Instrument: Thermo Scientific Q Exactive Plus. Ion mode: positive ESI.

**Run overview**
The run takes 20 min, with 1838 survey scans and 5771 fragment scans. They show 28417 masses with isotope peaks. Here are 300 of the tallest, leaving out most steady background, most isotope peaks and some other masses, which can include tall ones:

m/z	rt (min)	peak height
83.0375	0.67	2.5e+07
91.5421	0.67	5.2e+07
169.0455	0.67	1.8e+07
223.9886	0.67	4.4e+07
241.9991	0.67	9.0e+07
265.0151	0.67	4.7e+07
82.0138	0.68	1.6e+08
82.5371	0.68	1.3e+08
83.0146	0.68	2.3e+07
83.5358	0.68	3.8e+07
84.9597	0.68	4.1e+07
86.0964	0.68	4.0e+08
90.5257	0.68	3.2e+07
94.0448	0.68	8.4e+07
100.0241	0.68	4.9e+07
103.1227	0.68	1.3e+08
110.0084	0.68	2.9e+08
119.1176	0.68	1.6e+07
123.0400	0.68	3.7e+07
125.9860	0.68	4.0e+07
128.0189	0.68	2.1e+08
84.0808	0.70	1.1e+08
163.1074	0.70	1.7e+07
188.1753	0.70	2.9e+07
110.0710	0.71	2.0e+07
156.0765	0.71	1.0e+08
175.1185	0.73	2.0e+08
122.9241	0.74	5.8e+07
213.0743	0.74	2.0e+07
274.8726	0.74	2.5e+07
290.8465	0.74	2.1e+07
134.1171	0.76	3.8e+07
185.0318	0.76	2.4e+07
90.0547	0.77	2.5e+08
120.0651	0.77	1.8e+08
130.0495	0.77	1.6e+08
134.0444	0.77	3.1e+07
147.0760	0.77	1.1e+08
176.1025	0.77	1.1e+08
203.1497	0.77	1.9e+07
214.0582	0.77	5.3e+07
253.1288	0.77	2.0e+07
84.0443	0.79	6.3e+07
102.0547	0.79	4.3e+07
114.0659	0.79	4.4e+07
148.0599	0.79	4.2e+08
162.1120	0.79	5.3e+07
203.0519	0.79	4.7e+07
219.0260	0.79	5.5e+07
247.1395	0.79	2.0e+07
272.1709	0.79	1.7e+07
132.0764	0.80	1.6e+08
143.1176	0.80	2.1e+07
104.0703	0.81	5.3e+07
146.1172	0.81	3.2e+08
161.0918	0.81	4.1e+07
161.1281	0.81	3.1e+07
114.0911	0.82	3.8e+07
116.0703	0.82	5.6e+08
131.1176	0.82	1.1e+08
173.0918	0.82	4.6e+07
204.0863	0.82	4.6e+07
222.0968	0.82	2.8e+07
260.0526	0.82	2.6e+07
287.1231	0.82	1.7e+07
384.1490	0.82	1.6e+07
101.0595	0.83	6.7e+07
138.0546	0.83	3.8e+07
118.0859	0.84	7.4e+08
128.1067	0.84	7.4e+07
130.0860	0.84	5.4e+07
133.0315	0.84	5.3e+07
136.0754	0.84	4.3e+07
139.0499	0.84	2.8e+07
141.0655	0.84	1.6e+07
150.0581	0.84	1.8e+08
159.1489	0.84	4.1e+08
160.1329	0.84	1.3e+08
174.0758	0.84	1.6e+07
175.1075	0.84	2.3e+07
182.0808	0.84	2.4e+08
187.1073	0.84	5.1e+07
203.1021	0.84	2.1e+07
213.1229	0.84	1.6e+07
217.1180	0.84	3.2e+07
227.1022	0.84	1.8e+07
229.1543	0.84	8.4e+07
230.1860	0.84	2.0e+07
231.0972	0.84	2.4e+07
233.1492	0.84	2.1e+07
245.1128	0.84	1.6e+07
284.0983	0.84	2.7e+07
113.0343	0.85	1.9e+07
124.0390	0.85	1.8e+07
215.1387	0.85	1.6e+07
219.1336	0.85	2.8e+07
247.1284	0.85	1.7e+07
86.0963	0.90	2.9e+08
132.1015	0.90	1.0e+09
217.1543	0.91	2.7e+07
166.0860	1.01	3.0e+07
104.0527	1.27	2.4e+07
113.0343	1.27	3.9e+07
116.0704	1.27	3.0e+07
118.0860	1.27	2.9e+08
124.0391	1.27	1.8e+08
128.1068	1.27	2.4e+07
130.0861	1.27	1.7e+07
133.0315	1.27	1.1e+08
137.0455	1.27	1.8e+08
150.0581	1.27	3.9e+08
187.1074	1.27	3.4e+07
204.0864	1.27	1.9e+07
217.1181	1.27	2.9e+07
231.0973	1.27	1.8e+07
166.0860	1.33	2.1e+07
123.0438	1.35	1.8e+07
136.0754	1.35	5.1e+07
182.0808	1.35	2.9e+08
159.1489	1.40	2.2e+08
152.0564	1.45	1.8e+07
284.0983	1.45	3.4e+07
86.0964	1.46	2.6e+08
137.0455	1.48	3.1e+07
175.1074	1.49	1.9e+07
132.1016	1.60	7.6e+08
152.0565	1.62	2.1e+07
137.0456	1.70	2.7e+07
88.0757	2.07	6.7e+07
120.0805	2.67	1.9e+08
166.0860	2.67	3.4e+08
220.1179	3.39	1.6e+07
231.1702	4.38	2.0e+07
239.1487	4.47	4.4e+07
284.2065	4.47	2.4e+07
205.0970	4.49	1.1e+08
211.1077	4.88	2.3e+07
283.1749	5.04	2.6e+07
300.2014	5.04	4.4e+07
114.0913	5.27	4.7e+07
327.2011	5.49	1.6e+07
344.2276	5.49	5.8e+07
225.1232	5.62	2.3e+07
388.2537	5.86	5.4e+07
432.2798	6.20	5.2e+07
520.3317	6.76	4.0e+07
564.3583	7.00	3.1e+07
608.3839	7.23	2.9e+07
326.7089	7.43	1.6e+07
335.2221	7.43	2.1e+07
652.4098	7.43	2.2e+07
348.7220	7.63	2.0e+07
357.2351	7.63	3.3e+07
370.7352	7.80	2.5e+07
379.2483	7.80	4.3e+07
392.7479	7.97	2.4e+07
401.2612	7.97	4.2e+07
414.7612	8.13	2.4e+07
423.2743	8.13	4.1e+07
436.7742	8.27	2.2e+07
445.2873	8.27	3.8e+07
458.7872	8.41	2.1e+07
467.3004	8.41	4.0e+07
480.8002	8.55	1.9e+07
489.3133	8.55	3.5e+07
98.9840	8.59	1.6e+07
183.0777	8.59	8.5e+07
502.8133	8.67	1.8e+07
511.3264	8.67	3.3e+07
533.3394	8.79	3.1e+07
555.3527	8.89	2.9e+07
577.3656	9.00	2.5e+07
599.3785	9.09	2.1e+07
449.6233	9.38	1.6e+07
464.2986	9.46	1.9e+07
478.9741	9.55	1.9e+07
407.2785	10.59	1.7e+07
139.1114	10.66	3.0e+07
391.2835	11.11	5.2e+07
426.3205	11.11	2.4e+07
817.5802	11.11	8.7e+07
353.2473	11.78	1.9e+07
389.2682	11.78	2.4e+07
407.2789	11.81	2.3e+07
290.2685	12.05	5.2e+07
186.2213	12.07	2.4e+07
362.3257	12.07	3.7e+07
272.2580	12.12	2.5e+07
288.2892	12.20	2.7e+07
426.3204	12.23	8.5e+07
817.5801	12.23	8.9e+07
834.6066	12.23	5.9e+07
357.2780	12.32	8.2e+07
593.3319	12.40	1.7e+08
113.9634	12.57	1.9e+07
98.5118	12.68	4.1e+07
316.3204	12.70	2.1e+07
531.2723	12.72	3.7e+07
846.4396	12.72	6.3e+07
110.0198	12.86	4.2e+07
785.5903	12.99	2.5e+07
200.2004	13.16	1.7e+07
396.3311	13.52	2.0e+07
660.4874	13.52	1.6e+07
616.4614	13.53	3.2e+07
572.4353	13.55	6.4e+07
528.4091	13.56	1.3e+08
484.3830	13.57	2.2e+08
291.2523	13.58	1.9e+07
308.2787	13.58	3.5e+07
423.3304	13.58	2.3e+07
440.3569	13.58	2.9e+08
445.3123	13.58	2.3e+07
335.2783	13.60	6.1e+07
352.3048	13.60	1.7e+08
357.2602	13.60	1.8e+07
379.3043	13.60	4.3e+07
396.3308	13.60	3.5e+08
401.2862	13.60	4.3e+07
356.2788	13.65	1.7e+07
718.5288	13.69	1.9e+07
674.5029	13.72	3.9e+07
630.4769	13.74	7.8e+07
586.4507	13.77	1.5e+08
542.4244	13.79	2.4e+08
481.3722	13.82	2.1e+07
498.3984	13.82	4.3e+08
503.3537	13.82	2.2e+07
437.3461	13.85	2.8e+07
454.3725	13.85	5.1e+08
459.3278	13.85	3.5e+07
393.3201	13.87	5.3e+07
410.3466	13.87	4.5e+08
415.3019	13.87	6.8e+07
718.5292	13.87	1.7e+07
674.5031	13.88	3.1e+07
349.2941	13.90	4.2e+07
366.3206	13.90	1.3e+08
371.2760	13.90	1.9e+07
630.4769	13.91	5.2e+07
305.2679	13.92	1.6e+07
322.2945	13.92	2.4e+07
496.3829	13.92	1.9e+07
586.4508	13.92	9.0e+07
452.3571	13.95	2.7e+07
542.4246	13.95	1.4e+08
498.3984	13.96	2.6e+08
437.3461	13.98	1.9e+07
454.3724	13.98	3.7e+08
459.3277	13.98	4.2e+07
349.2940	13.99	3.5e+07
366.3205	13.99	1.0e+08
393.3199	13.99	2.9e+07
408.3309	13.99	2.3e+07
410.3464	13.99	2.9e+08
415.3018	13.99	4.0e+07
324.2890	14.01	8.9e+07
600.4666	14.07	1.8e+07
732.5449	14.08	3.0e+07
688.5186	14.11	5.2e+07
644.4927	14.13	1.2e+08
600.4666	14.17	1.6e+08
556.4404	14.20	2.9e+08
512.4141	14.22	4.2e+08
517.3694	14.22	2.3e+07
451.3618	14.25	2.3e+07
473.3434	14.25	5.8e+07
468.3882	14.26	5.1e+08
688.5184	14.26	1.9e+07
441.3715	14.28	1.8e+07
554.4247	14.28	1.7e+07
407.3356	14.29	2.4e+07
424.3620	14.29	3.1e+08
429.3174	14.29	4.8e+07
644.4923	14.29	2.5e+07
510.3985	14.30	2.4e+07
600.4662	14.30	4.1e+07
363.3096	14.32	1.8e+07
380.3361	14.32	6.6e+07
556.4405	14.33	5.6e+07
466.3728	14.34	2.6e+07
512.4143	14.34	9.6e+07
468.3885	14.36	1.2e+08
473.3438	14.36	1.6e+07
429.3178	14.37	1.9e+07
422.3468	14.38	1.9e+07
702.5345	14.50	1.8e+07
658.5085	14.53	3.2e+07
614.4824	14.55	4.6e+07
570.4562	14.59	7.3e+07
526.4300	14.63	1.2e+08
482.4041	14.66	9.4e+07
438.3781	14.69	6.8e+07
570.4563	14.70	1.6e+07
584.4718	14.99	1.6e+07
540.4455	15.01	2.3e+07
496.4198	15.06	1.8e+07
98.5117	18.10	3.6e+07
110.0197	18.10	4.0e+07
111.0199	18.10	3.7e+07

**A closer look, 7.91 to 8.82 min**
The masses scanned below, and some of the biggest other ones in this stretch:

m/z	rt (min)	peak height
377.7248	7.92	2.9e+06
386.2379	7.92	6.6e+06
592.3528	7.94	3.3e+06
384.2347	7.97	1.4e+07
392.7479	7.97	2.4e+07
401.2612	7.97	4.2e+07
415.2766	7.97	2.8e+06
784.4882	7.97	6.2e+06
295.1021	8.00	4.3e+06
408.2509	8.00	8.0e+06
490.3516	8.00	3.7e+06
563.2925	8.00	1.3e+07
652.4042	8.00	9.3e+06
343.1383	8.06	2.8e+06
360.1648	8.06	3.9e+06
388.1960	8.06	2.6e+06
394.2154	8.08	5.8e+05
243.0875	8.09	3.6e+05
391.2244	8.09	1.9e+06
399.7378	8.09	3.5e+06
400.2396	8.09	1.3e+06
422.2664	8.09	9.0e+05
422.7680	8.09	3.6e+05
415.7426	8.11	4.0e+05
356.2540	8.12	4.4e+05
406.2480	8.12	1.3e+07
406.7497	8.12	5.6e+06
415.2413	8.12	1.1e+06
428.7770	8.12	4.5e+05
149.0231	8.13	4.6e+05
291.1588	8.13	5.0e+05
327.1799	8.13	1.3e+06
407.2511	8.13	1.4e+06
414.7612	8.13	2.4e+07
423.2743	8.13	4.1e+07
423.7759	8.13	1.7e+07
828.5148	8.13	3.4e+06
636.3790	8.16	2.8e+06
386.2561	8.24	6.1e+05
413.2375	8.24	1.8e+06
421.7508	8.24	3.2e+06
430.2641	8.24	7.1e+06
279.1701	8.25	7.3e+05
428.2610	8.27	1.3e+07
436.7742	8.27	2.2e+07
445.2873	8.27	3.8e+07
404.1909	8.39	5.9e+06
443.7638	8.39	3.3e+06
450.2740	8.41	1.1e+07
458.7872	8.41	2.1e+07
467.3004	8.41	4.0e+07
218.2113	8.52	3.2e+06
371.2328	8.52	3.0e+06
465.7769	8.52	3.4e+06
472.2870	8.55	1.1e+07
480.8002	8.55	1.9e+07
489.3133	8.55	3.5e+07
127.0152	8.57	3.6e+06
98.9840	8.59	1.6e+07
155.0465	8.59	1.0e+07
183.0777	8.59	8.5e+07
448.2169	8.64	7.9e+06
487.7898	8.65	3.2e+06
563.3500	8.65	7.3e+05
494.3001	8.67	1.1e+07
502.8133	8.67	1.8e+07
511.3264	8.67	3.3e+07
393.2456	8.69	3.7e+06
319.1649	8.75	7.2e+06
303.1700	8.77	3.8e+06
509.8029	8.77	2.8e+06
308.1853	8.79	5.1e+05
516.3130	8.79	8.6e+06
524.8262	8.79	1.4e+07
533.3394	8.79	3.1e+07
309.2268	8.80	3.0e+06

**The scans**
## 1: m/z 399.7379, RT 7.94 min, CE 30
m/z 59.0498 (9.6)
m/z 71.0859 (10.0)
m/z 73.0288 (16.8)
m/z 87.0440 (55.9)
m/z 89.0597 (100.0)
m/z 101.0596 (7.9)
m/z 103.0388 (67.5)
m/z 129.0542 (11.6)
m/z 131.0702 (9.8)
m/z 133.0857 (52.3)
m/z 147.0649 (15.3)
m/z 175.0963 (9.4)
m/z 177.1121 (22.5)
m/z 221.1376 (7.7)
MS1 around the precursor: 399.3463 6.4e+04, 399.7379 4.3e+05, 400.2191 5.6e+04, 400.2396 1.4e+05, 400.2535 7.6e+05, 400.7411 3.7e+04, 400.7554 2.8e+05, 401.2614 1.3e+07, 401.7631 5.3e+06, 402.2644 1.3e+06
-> By mass alone: 133.0857 C6H13O3+, 103.0388 C4H7O3+, 89.0597 C4H9O2+, 87.0440 C4H7O2+, 73.0288 C3H5O2+. The spectrum may be mixed.

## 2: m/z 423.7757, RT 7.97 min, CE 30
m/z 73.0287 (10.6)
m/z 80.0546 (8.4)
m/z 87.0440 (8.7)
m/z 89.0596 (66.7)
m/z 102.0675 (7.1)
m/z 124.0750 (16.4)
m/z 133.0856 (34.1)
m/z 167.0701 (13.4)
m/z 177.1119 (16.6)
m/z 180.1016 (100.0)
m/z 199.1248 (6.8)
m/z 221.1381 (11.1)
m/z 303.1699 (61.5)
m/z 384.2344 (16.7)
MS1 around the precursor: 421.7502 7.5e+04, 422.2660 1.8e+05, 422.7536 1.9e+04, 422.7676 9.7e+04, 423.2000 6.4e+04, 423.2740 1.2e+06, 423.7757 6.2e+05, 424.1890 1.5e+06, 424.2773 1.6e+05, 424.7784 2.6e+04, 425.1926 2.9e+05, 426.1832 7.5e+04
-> By mass alone: 133.0856 C6H13O3+, 89.0596 C4H9O2+, 87.0440 C4H7O2+, 73.0287 C3H5O2+. The spectrum may be mixed.

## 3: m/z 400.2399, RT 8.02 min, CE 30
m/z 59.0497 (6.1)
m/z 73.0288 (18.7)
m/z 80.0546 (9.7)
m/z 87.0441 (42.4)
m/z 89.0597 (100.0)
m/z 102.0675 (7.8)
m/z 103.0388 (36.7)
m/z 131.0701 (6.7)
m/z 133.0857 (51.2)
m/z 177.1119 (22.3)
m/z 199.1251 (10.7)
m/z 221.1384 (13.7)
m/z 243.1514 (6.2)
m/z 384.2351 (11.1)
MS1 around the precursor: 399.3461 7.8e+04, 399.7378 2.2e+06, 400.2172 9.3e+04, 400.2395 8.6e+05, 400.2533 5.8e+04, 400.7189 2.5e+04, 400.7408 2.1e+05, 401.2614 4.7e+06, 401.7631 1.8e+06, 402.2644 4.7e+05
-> By mass alone: 133.0857 C6H13O3+, 103.0388 C4H7O3+, 89.0597 C4H9O2+, 87.0441 C4H7O2+, 73.0288 C3H5O2+. The spectrum may be mixed.

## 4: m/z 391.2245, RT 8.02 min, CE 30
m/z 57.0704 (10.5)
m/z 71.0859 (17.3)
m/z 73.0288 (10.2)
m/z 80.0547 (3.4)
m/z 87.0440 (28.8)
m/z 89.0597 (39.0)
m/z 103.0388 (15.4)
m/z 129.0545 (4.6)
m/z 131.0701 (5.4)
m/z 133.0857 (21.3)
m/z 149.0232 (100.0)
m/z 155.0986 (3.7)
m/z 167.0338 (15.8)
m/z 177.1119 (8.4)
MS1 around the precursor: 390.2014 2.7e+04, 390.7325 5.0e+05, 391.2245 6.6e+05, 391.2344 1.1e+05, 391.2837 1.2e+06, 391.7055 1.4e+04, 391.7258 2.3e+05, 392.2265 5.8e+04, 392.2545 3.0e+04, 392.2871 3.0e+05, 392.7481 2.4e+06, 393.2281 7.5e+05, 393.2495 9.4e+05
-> By mass alone: 133.0857 C6H13O3+, 103.0388 C4H7O3+, 89.0597 C4H9O2+, 87.0440 C4H7O2+, 71.0859 C5H11+. Candidate ion formulas, none certain: C19H36O6P+ 0.43; C20H36ClO5+ 0.12. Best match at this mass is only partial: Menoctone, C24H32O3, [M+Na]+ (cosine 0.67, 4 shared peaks). The spectrum may be mixed.

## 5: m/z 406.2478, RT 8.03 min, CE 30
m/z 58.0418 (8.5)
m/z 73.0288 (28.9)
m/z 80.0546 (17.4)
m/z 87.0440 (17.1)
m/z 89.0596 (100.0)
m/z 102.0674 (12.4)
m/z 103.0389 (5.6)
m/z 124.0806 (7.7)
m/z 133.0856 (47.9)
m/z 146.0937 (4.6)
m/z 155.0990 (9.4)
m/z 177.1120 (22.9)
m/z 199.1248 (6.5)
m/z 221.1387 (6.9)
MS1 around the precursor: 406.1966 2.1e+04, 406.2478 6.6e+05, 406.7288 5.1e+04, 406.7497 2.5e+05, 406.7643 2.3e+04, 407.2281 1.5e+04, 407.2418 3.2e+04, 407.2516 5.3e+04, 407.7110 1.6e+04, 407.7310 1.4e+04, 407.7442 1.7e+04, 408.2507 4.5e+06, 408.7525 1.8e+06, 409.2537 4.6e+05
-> Reads as multiply charged ion. This ion alone may not settle the call.

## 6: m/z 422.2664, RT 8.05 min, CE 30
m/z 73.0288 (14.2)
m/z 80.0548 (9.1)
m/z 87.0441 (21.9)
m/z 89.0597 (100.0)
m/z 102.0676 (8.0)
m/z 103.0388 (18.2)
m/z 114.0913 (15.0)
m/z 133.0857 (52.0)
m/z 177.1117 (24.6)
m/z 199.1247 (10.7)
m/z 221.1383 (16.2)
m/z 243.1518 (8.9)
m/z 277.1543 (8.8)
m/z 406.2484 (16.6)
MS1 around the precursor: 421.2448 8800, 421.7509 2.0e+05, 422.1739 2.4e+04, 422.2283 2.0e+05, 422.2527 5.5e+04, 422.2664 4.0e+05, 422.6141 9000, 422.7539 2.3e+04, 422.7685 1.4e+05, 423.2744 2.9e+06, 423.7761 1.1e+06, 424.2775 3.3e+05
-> By mass alone: 133.0857 C6H13O3+, 114.0913 C6H12NO+, 103.0388 C4H7O3+, 89.0597 C4H9O2+, 87.0441 C4H7O2+. Candidate ion formulas, none certain: C20H41NO6P+ 0.70. If right, neutral C20H40NO6P, [M+H]+. The spectrum may be mixed.

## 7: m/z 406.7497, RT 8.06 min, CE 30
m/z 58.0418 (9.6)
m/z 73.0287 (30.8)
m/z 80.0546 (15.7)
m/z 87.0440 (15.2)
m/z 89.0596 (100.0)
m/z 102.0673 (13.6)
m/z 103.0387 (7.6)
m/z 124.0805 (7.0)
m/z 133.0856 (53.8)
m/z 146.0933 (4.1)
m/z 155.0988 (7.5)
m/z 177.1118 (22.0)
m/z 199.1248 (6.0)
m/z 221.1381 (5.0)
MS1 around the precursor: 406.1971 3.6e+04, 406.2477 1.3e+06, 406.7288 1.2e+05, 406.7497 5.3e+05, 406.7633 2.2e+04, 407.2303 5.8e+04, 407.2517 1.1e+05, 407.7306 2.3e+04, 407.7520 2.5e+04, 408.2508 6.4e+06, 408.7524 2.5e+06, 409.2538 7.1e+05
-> By mass alone: 133.0856 C6H13O3+, 103.0387 C4H7O3+, 89.0596 C4H9O2+, 87.0440 C4H7O2+, 73.0287 C3H5O2+. The spectrum may be mixed.

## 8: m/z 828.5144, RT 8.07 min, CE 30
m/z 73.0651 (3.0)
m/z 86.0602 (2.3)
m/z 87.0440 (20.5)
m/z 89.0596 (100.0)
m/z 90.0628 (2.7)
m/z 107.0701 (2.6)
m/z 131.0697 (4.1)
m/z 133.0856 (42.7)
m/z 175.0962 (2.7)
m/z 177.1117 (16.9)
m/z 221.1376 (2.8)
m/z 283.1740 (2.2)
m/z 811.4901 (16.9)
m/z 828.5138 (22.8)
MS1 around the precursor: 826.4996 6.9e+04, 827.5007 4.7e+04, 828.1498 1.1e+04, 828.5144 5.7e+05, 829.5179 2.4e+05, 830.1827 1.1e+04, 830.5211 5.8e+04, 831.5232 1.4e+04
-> Mass differences fit NH3 to 811.4901. [M+NH4]+ of C36H74O19; best candidate, uncertain: OCCOCCOCCOCCOCCOCCOCCOCCOCCOCCOCCOCCOCCOCCOCCOCCOCCOCCO.
Structure candidates for C36H74O19 [M+NH4]+, most likely first: OCCOCCOCCOCCOCCOCCOCCOCCOCCOCCOCCOCCOCCOCCOCCOCCOCCOCCO (69%); something else (31%)

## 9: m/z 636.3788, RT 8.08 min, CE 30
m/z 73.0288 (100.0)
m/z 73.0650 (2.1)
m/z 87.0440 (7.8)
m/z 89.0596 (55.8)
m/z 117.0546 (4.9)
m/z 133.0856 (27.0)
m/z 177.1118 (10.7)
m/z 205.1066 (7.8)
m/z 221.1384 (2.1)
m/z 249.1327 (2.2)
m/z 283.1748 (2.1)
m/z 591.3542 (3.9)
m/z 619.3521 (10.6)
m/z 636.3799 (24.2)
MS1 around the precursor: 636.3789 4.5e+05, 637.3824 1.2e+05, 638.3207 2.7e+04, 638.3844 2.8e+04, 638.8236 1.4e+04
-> C27H58NO15+; most likely C27H54O15 as [M+NH4]+. No structure assigned. Likely class: Carboxylic acids and derivatives.
Structure candidates for C27H54O15 [M+NH4]+, most likely first: O=C(O)CCOCCOCCOCCOCCOCCOCCOCCOCCOCCOCCOCCOCCO (16%); O=COCCOCCOCCOCCOCCOCCOCCOCCOCCOCCOCCOCCOCCO (in silico) (11%); COC(=O)COCCOCCOCCOCCOCCOCCOCCOCCOCCOCCOCCOCCO (7%); something else (66%)

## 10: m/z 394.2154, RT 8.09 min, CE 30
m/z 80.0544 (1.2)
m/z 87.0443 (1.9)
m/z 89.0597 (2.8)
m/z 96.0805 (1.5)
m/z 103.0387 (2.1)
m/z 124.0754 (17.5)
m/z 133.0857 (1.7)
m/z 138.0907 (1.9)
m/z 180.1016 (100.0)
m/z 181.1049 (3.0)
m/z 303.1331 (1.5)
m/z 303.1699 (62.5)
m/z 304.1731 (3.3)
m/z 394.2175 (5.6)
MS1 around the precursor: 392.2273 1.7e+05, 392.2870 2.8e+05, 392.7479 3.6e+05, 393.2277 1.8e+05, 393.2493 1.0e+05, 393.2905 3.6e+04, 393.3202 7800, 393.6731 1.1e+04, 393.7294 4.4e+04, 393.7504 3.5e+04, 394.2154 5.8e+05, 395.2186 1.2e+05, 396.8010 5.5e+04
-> By mass alone: 124.0754 C7H10NO+. Candidate ion formulas, none certain: C20H32N3O3S+ 0.88. If right, neutral C20H31N3O3S, [M+H]+.

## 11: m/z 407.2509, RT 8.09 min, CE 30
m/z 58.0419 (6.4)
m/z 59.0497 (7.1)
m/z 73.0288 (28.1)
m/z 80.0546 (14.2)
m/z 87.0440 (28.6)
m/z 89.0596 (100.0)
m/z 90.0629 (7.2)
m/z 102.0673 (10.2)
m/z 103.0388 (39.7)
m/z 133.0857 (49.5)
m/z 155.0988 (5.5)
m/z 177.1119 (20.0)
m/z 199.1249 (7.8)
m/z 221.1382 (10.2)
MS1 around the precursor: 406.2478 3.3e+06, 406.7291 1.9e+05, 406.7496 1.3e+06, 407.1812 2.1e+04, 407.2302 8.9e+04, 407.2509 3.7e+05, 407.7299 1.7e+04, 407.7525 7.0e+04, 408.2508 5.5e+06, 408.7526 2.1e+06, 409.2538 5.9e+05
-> By mass alone: 133.0857 C6H13O3+, 103.0388 C4H7O3+, 89.0596 C4H9O2+, 87.0440 C4H7O2+, 73.0288 C3H5O2+. The spectrum may be mixed.

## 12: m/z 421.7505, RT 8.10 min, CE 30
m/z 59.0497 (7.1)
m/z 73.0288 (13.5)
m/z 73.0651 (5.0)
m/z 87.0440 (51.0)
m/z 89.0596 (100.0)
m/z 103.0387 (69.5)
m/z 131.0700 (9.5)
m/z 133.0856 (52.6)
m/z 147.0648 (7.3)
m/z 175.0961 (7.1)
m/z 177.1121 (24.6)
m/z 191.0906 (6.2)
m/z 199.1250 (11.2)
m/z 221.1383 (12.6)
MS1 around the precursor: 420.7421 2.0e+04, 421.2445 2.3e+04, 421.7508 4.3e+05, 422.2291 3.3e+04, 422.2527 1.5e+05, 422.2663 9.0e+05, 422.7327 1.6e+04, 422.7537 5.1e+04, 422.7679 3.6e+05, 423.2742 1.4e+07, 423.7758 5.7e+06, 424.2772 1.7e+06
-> By mass alone: 133.0856 C6H13O3+, 103.0387 C4H7O3+, 89.0596 C4H9O2+, 87.0440 C4H7O2+, 73.0288 C3H5O2+. The spectrum may be mixed.

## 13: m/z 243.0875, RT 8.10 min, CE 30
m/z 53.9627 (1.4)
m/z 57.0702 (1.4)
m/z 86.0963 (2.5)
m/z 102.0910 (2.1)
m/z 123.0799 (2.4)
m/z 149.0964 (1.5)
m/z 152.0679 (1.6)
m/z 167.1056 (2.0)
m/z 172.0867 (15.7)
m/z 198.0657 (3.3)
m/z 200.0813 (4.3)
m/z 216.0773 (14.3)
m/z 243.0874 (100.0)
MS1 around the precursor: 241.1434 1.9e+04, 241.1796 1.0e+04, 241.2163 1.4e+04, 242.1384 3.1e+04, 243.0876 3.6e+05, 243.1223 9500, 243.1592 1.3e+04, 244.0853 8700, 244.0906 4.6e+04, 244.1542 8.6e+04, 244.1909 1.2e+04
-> lumichrome, Cc1cc2nc3[nH]c(=O)[nH]c(=O)c3nc2cc1C; C12H10N4O2, [M+H]+. No standard was run. Likely class: Pteridines and derivatives.
Structure candidates for C12H10N4O2 [M+H]+, most likely first: lumichrome, Cc1cc2nc3[nH]c(=O)[nH]c(=O)c3nc2cc1C (91%); something else (9%)

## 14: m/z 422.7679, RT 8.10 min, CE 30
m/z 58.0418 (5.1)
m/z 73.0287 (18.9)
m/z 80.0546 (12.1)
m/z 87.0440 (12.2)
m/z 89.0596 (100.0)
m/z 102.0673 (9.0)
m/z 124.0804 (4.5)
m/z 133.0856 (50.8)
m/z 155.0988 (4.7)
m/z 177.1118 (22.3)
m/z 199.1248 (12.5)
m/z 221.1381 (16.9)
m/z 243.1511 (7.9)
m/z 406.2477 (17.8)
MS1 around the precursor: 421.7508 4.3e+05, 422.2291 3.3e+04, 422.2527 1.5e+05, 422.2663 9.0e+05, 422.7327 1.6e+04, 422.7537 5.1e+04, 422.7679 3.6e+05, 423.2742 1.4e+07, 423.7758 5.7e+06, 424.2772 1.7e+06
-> By mass alone: 133.0856 C6H13O3+, 89.0596 C4H9O2+, 87.0440 C4H7O2+, 73.0287 C3H5O2+. The spectrum may be mixed.

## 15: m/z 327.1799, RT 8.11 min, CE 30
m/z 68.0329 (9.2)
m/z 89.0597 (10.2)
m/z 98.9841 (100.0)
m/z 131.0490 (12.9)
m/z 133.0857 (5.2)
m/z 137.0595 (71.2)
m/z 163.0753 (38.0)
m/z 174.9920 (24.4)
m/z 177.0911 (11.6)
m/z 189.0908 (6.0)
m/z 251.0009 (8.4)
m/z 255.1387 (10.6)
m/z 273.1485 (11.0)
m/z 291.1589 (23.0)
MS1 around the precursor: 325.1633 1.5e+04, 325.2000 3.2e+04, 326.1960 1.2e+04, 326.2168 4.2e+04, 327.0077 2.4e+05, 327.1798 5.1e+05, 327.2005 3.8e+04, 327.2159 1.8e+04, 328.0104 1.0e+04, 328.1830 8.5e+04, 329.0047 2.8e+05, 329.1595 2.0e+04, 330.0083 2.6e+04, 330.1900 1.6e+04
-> Mass differences fit 2 H2O to 291.1589, 3 H2O to 273.1485. By mass alone: 133.0857 C6H13O3+, 89.0597 C4H9O2+.

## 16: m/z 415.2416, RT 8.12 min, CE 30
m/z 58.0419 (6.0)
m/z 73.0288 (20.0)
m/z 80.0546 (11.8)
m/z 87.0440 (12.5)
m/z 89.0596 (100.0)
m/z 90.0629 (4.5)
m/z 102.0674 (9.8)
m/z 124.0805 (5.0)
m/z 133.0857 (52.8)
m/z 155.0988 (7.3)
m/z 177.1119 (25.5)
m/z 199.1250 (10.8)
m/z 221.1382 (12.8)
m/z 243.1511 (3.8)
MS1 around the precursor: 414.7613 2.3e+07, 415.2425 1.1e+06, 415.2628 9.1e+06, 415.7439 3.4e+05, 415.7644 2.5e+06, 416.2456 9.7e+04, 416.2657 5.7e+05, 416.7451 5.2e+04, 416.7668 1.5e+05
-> By mass alone: 133.0857 C6H13O3+, 89.0596 C4H9O2+, 87.0440 C4H7O2+, 73.0288 C3H5O2+. The spectrum may be mixed.

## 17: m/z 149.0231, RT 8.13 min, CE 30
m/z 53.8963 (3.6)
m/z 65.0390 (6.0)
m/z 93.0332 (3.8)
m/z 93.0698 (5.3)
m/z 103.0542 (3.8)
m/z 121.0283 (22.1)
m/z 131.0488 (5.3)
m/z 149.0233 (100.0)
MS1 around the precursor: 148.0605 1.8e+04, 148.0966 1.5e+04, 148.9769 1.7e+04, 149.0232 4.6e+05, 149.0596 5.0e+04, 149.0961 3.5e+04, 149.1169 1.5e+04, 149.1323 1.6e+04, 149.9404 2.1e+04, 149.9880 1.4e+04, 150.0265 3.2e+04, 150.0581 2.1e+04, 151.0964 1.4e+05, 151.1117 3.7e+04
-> Fragments: 121.0283 C7H5O2+, 65.0390 C5H5+. The ion is C8H5O3+. Possibly formed in the source.

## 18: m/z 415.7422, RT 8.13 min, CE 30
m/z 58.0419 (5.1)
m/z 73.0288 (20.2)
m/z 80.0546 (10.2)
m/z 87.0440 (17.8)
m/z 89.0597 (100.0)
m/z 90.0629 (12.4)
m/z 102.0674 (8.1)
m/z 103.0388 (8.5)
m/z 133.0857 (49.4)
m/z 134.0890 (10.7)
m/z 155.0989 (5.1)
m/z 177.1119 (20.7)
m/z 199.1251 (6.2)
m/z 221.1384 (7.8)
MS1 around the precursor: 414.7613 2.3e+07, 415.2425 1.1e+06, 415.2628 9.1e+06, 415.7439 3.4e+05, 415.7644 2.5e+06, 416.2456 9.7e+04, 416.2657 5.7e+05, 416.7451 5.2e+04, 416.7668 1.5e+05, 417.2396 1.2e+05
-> By mass alone: 133.0857 C6H13O3+, 103.0388 C4H7O3+, 89.0597 C4H9O2+, 87.0440 C4H7O2+, 73.0288 C3H5O2+. The spectrum may be mixed.

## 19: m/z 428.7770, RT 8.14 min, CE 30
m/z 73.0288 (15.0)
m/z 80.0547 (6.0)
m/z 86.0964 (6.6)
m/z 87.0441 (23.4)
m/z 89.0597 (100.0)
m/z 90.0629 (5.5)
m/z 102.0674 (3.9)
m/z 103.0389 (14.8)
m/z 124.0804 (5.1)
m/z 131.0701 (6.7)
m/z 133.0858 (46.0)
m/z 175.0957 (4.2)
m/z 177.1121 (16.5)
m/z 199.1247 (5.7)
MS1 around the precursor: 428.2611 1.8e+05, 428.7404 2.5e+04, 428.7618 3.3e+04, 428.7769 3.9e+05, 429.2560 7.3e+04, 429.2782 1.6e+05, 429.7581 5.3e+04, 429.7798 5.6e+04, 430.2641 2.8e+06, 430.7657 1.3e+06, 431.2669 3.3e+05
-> By mass alone: 133.0858 C6H13O3+, 103.0389 C4H7O3+, 89.0597 C4H9O2+, 87.0441 C4H7O2+, 73.0288 C3H5O2+. The spectrum may be mixed.

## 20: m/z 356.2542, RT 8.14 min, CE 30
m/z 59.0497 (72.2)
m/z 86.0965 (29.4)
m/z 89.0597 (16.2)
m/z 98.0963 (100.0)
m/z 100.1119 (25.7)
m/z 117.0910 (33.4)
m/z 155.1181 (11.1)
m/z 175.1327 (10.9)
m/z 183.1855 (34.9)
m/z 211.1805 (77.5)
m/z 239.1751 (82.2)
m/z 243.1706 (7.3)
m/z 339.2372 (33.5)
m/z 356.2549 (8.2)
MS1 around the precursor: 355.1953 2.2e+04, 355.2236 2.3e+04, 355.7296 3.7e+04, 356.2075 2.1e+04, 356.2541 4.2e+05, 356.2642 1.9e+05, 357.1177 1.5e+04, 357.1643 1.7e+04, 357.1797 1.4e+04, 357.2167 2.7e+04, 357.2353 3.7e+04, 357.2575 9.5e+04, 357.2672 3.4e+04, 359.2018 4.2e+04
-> Tentative composition C18H34N3O4+.

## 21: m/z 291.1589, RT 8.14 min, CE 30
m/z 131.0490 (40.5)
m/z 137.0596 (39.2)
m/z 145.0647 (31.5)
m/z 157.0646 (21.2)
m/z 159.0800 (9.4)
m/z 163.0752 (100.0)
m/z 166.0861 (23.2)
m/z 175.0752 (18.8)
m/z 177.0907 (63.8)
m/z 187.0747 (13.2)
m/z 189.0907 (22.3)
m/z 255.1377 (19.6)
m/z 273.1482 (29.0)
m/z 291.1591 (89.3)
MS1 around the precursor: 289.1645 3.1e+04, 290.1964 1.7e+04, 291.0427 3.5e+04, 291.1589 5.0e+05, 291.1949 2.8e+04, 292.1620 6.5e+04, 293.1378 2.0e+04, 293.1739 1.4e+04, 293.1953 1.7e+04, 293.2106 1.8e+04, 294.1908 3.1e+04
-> The ion is C17H23O4+.

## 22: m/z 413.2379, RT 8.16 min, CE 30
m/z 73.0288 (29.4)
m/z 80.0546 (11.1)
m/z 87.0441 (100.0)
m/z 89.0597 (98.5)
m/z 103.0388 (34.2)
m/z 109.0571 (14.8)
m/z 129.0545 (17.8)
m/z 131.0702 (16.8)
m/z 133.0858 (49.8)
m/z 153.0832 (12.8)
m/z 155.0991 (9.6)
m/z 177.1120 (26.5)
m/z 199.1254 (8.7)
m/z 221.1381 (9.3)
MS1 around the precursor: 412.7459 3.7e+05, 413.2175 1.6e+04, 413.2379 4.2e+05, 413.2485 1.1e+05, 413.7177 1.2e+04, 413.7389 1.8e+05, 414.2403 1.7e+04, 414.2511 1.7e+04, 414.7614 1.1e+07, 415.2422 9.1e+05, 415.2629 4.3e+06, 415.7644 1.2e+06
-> Assigned ions: 177.1120 C8H17O4+, 133.0858 C6H13O3+, 103.0388 C4H7O3+, 89.0597 C4H9O2+, 87.0441 C4H7O2+, 73.0288 C3H5O2+. C18H37O10+; most likely C18H36O10 as [M+H]+. No structure assigned.
Structure candidates for C18H36O10 [M+H]+, most likely first: CCOC(=O)COCCOCCOCCOCCOCCOCCOCCO (6%); COC(=O)CCOCCOCCOCCOCCOCCOCCOCCO (4%); OCCOCCOC=COCCOCCOCCOCCOCCOCCO (in silico) (3%); something else (87%)

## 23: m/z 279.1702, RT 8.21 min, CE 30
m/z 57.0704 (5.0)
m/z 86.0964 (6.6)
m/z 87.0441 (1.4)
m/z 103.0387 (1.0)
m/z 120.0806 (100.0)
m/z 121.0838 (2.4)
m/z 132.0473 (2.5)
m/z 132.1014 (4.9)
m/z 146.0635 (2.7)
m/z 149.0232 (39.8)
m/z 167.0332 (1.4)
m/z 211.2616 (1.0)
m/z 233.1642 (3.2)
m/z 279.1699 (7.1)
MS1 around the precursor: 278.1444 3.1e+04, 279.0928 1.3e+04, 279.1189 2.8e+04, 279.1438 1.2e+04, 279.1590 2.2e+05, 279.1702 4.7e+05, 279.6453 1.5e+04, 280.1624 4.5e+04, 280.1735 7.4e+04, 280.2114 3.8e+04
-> C15H23N2O3+; most likely C15H22N2O3 as [M+H]+. No structure assigned. Likely class: Carboxylic acids and derivatives.
Structure candidates for C15H22N2O3 [M+H]+, most likely first: H-Leu-Phe-OH, CC(C)CC(N)C(=O)NC(Cc1ccccc1)C(=O)O (12%); H-Phe-Leu-OH, CC(C)CC(NC(=O)C(N)Cc1ccccc1)C(=O)O (6%); H-Ile-Phe, CCC(C)C(N)C(=O)NC(Cc1ccccc1)C(=O)O (5%); Phenylalanylisoleucine, CCC(C)C(NC(=O)C(N)Cc1ccccc1)C(=O)O (3%); something else (74%)

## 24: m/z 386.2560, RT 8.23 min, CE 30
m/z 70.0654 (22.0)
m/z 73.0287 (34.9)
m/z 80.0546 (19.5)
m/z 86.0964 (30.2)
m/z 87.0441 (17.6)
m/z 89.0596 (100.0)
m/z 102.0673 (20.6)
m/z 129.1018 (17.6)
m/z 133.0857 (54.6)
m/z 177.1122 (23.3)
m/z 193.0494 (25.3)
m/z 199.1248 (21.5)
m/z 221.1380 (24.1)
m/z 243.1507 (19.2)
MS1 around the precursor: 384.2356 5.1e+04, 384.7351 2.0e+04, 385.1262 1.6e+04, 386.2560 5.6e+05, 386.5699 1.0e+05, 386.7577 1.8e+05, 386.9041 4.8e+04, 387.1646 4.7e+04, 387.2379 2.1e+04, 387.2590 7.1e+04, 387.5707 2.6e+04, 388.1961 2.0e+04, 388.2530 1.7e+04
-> By mass alone: 133.0857 C6H13O3+, 89.0596 C4H9O2+, 86.0964 C5H12N+, 73.0287 C3H5O2+, 70.0654 C4H8N+.

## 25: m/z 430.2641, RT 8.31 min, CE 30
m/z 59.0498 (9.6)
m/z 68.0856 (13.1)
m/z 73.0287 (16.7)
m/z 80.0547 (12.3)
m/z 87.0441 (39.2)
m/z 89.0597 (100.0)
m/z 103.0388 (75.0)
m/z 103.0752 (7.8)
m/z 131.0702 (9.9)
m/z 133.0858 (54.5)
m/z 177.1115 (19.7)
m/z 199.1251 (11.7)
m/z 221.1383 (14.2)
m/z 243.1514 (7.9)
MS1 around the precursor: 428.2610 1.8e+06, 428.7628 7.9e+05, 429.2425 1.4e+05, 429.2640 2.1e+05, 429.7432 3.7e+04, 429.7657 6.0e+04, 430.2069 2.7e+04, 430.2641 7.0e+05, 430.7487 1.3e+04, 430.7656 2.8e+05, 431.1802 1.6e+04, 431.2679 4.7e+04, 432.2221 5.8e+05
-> Reads as multiply charged ion. This ion alone may not settle the call.

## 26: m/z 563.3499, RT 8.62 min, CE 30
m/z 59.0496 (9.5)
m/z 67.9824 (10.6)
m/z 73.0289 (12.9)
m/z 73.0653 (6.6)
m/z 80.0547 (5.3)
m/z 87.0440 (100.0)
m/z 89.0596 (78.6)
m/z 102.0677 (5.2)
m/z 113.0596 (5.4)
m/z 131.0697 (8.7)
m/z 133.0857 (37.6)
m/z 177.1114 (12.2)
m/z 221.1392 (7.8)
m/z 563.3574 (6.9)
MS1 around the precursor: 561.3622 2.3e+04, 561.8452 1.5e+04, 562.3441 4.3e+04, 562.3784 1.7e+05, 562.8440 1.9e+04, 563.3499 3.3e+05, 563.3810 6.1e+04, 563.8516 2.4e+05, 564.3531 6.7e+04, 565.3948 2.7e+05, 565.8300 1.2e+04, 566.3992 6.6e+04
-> By mass alone: 133.0857 C6H13O3+, 89.0596 C4H9O2+, 87.0440 C4H7O2+, 73.0289 C3H5O2+, 59.0496 C3H7O+.

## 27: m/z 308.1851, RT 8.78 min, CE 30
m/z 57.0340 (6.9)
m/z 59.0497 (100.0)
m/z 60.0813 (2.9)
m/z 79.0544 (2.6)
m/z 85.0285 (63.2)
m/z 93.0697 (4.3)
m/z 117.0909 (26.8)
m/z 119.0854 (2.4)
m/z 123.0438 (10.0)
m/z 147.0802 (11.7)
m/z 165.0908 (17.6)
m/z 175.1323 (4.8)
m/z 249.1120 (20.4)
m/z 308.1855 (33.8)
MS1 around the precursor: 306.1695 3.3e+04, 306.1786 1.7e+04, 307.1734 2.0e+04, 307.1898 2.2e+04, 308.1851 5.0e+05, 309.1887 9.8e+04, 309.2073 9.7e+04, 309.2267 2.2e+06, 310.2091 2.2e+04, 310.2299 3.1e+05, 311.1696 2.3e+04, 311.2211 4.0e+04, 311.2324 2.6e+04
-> The ion is C17H26NO4+.

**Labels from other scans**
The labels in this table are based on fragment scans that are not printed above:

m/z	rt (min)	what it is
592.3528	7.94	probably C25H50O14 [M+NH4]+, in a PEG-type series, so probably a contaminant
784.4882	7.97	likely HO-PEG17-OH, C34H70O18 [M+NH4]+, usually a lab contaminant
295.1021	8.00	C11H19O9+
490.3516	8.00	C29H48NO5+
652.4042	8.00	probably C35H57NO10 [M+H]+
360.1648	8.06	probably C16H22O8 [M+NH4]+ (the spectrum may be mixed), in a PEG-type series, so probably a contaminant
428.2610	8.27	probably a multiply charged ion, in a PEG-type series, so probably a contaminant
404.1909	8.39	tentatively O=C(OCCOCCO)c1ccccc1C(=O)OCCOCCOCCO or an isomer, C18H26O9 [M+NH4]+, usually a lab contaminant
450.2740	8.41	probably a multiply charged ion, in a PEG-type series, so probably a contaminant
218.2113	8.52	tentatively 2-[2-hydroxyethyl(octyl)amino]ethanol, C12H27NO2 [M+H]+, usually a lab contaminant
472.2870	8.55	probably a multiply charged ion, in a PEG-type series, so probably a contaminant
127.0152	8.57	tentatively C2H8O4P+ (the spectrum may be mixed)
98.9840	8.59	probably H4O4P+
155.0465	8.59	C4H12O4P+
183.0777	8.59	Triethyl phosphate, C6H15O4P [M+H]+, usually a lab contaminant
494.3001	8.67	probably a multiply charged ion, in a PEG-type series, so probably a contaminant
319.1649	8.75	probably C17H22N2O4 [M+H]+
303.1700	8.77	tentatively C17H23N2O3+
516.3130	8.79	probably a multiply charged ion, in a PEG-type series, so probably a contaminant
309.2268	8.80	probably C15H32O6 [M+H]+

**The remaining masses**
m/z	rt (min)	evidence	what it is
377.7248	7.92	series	likely an ethoxylated polymer, one of a series 44.026 Da apart in neutral mass
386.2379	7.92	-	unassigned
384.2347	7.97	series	likely an ethoxylated polymer, one of a series 44.026 Da apart in neutral mass
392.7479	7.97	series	likely an ethoxylated polymer, one of a series 44.026 Da apart in neutral mass
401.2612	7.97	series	likely an ethoxylated polymer, one of a series 44.026 Da apart in neutral mass
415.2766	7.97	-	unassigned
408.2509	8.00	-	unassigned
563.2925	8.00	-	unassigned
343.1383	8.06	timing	probably [M+H]+ of the molecule that gives 360.1648 (C16H22O8), in a PEG-type series, so probably a contaminant
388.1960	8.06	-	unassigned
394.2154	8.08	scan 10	unassigned
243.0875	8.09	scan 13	lumichrome, C12H10N4O2 [M+H]+
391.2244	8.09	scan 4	unassigned
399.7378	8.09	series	likely an ethoxylated polymer, one of a series 44.026 Da apart in neutral mass
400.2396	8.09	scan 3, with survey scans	probably an isotope peak of 399.7378
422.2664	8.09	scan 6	unassigned
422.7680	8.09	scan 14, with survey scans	probably an isotope peak of 422.2664
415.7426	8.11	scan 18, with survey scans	probably an isotope peak of 415.2413
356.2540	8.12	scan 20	tentatively C18H34N3O4+
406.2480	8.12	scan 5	probably a multiply charged ion, in a PEG-type series, so probably a contaminant
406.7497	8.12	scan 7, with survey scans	probably an isotope peak of 406.2480
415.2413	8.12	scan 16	unassigned
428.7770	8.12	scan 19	unassigned
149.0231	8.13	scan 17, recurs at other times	C8H5O3+ (perhaps background, or a peak's tail)
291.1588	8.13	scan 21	C17H23O4+
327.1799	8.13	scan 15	unassigned
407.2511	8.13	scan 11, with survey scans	probably an isotope peak of 406.2480
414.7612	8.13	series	likely an ethoxylated polymer, one of a series 44.026 Da apart in neutral mass
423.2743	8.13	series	likely an ethoxylated polymer, one of a series 44.026 Da apart in neutral mass
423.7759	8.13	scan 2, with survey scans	probably an isotope peak of 423.2743
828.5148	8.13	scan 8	tentatively OCCOCCOCCOCCOCCOCCOCCOCCOCCOCCOCCOCCOCCOCCOCCOCCOCCOCCO, C36H74O19 [M+NH4]+, usually a lab contaminant
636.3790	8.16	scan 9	probably C27H54O15 [M+NH4]+, in a PEG-type series, so probably a contaminant
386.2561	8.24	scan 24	unassigned
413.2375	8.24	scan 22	probably C18H36O10 [M+H]+
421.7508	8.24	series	likely an ethoxylated polymer, one of a series 44.026 Da apart in neutral mass
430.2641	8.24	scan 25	probably a multiply charged ion
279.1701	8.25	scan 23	probably C15H22N2O3 [M+H]+
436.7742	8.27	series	likely an ethoxylated polymer, one of a series 44.026 Da apart in neutral mass
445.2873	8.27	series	likely an ethoxylated polymer, one of a series 44.026 Da apart in neutral mass
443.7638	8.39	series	likely an ethoxylated polymer, one of a series 44.026 Da apart in neutral mass
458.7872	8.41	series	likely an ethoxylated polymer, one of a series 44.026 Da apart in neutral mass
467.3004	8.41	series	likely an ethoxylated polymer, one of a series 44.026 Da apart in neutral mass
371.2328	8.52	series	likely an ethoxylated polymer, one of a series 44.026 Da apart in neutral mass
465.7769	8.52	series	likely an ethoxylated polymer, one of a series 44.026 Da apart in neutral mass
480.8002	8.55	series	likely an ethoxylated polymer, one of a series 44.026 Da apart in neutral mass
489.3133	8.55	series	likely an ethoxylated polymer, one of a series 44.026 Da apart in neutral mass
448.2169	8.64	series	likely an ethoxylated polymer, one of a series 44.026 Da apart in neutral mass
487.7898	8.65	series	likely an ethoxylated polymer, one of a series 44.026 Da apart in neutral mass
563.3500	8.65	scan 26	unassigned
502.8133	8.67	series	likely an ethoxylated polymer, one of a series 44.026 Da apart in neutral mass
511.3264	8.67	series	likely an ethoxylated polymer, one of a series 44.026 Da apart in neutral mass
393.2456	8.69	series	likely an ethoxylated polymer, one of a series 44.026 Da apart in neutral mass
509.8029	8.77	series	likely an ethoxylated polymer, one of a series 44.026 Da apart in neutral mass
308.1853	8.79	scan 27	C17H26NO4+
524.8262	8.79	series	likely an ethoxylated polymer, one of a series 44.026 Da apart in neutral mass
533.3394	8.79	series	likely an ethoxylated polymer, one of a series 44.026 Da apart in neutral mass

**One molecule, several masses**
- At 8.06 min, 2 masses probably come from one molecule, C16H22O8, in a PEG-type series, so probably a contaminant: 360.1648 [M+NH4]+ and 343.1383 [M+H]+.